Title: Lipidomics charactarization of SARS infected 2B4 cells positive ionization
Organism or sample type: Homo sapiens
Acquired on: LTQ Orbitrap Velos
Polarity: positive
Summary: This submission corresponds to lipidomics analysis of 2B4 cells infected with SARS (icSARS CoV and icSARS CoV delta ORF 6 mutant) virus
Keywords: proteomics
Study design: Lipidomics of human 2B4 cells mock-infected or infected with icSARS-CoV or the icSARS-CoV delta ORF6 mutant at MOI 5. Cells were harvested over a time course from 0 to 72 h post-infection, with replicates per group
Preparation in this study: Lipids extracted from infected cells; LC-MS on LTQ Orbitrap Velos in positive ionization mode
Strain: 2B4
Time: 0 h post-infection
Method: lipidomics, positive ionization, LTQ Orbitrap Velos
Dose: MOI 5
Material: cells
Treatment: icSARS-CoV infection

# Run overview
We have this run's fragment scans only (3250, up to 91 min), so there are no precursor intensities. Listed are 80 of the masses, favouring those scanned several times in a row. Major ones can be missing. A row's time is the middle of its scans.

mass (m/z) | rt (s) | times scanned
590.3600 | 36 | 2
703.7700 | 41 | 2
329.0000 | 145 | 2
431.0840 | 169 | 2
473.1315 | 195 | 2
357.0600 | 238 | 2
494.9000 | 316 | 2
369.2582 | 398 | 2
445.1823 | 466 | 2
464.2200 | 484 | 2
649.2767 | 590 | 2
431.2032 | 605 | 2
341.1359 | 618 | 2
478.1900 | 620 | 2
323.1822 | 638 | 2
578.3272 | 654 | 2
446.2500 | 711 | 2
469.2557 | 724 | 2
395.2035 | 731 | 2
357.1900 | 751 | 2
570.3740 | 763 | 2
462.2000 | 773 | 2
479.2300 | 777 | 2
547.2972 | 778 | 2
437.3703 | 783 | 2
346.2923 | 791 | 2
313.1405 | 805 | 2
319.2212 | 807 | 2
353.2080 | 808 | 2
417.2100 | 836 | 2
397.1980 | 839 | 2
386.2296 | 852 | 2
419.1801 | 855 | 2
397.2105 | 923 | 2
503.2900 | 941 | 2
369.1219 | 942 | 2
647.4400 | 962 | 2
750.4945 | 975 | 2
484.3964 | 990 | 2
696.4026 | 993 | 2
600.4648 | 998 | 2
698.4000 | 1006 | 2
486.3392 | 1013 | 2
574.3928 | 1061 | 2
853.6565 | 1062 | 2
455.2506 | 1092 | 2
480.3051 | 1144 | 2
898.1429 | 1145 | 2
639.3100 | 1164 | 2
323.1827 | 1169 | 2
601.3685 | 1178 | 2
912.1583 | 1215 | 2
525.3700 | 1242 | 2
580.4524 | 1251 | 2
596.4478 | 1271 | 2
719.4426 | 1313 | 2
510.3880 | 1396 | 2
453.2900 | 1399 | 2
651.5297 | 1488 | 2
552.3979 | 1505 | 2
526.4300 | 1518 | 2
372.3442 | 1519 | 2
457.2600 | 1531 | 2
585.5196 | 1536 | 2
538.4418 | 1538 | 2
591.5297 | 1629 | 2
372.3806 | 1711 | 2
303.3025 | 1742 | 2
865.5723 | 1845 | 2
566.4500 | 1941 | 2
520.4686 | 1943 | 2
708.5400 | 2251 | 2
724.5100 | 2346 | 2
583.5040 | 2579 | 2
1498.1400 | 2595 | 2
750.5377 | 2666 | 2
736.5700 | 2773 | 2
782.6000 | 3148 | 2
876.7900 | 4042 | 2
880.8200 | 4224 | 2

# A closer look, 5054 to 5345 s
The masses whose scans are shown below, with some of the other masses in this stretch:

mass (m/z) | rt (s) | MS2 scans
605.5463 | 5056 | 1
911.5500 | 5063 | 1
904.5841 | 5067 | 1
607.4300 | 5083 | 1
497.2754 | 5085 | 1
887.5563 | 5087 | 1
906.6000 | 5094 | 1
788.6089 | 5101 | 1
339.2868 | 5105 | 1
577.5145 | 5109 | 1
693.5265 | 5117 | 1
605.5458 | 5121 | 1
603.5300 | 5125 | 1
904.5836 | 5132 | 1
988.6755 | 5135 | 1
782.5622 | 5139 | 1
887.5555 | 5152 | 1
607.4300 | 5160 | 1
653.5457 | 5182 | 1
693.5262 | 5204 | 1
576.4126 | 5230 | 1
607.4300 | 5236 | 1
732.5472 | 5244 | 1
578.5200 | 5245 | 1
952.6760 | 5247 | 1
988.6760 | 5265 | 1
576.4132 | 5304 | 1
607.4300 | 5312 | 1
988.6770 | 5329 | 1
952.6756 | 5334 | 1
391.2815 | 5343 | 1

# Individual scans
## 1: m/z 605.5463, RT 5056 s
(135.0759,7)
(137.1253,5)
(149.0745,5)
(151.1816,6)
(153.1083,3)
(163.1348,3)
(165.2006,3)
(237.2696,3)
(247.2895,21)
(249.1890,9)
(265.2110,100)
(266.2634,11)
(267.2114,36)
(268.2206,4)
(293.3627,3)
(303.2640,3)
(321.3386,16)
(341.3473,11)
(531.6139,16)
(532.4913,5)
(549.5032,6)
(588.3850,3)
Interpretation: Ion formula probably C39H73O4+.

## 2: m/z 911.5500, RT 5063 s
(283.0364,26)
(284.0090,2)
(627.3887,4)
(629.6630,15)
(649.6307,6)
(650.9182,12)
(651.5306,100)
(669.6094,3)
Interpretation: A weak lead: PI 38:3, C47H85O13P, [M+Na]+. This scan alone may not settle the call. (p = 0.57)

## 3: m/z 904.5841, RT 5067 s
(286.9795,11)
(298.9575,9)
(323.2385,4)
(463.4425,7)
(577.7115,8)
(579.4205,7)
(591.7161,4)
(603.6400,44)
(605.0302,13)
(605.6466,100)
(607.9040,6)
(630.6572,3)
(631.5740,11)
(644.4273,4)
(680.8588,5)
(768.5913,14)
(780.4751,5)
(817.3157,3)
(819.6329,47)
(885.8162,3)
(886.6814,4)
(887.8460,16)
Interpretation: Ion formula probably C47H87NO13P+.

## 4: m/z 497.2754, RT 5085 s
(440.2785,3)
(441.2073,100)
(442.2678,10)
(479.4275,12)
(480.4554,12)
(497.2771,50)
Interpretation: The ion is C28H43NaO4P+. Another ion of the same compound would help confirm this. Some main peaks are unassigned, so the spectrum may be mixed.

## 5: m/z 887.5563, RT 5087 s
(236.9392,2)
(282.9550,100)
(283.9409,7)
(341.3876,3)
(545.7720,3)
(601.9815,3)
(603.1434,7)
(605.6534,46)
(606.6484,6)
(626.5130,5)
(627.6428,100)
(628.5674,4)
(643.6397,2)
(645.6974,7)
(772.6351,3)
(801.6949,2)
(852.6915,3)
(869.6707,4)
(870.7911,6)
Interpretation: Ion formula probably C47H84O13P+. This scan alone may not settle the call.

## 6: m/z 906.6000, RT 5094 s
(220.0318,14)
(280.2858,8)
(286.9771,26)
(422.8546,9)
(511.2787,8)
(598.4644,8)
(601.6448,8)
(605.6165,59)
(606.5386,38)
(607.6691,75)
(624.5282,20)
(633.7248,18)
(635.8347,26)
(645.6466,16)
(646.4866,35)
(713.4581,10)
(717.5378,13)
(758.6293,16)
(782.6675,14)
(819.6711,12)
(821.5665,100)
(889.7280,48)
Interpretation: Ion formula probably C47H89NO13P+.

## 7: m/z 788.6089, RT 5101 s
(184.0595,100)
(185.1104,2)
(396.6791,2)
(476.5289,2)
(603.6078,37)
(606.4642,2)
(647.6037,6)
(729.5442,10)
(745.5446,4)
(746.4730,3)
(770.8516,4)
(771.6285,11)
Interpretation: A weak lead: PC 36:1, C44H86NO8P, [M+H]+. This scan alone may not settle the call. (p = 0.67).
Annotated peaks: 184.0595 = C8H10NO4+; 647.6037 = C39H84O4P+

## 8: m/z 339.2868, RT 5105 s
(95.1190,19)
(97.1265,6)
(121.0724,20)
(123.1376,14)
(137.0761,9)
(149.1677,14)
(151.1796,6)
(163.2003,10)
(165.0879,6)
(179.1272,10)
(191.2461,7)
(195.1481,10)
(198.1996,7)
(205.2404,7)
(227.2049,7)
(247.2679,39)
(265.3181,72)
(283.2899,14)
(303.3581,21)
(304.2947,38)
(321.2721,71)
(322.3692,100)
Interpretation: The ion is C21H39O3+. This scan alone may not settle the call. Some main peaks are unassigned, so the spectrum may be mixed.

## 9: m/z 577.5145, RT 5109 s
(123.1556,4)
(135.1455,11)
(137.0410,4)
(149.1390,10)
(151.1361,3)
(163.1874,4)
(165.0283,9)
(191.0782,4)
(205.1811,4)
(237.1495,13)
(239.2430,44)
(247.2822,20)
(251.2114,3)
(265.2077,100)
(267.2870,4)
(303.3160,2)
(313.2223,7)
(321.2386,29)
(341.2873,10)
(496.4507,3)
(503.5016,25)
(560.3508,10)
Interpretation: Ion formula probably C37H69O4+. This scan alone may not settle the call.

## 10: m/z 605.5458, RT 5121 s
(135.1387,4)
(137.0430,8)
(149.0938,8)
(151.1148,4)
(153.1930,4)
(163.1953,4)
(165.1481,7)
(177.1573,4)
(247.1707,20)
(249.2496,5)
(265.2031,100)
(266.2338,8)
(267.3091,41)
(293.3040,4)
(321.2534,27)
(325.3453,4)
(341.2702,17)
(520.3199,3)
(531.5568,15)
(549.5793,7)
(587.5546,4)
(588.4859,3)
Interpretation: Ion formula probably C39H73O4+. This scan alone may not settle the call.

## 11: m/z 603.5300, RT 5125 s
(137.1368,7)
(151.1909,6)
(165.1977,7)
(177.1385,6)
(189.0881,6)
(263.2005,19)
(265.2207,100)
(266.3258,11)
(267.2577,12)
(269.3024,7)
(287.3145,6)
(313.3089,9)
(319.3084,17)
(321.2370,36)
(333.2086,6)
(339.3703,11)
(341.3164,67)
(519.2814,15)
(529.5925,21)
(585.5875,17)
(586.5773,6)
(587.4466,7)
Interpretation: Ion formula probably C39H71O4+. This scan alone may not settle the call.

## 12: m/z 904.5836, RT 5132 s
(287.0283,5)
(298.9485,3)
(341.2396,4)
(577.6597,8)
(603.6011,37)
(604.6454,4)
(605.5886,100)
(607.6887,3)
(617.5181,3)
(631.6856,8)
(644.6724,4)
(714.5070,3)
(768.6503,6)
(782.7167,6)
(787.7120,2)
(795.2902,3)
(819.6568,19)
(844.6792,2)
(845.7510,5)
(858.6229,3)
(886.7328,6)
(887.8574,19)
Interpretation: Ion formula probably C47H87NO13P+. (p = 0.58).
Annotated peaks: 287.0283 = C11H12O7P+; 603.6011 = C41H79O2+; 605.5886 = C43H75N+•

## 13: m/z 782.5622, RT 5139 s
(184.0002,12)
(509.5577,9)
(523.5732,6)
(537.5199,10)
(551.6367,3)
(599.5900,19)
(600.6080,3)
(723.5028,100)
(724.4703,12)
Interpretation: Ion formula probably C44H81NO8P+. This scan alone may not settle the call.

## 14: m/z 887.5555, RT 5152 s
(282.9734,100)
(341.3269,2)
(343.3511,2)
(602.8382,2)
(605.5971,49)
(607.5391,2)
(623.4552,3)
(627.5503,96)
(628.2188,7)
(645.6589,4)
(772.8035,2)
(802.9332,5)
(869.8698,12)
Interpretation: Ion formula probably C47H84O13P+. This scan alone may not settle the call. (p = 0.67).
Annotated peaks: 605.5971 = C44H77+; 627.5503 = C38H75O6+

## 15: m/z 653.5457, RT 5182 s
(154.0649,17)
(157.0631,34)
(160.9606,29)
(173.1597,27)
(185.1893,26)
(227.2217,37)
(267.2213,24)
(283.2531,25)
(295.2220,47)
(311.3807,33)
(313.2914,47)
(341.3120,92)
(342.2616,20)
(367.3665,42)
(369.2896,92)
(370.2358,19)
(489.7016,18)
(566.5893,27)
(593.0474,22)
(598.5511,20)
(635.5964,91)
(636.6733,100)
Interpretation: Ion formula probably C43H73O4+. This scan alone may not settle the call. Some main peaks are unassigned, so the spectrum may be mixed.

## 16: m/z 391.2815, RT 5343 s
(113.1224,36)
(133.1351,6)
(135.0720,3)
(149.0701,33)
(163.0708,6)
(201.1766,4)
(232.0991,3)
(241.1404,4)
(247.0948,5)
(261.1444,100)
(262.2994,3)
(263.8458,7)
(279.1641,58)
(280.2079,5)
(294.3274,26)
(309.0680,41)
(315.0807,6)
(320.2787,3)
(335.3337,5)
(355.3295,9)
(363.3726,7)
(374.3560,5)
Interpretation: Ion formula probably C24H39O4+. Some main peaks are unassigned, so the spectrum may be mixed.

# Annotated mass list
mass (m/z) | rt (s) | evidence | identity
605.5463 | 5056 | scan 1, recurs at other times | tentatively C39H73O4+ (perhaps background, or a peak's tail)
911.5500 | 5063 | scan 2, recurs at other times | tentatively PI 38:3, C47H85O13P [M+Na]+ (perhaps background, or a peak's tail)
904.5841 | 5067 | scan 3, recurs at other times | tentatively C47H87NO13P+ (perhaps background, or a peak's tail)
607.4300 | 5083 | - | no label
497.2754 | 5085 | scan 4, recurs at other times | probably C28H43NaO4P+ (the spectrum may be mixed) (perhaps background, or a peak's tail)
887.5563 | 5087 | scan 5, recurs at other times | tentatively C47H84O13P+ (perhaps background, or a peak's tail)
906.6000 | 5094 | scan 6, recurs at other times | tentatively C47H89NO13P+ (perhaps background, or a peak's tail)
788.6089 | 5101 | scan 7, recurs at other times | tentatively PC 36:1, C44H86NO8P [M+H]+ (perhaps background, or a peak's tail)
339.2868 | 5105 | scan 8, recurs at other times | probably C21H39O3+ (the spectrum may be mixed) (perhaps background, or a peak's tail)
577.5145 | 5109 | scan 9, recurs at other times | tentatively C37H69O4+ (perhaps background, or a peak's tail)
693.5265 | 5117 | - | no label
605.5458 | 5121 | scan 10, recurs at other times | tentatively C39H73O4+ (perhaps background, or a peak's tail)
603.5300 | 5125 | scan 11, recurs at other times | tentatively C39H71O4+ (perhaps background, or a peak's tail)
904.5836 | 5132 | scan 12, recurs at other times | tentatively C47H87NO13P+ (perhaps background, or a peak's tail)
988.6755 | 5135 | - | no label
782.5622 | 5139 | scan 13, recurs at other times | tentatively C44H81NO8P+ (perhaps background, or a peak's tail)
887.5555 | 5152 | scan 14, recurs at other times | tentatively C47H84O13P+ (perhaps background, or a peak's tail)
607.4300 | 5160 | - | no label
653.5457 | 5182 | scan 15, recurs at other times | tentatively C43H73O4+ (the spectrum may be mixed) (perhaps background, or a peak's tail)
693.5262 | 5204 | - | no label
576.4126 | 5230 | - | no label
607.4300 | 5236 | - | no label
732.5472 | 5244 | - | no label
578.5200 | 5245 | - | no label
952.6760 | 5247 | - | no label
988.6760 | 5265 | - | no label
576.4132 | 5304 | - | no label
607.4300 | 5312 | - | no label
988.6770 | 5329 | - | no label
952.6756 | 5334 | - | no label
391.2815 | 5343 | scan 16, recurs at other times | tentatively C24H39O4+ (the spectrum may be mixed) (perhaps background, or a peak's tail)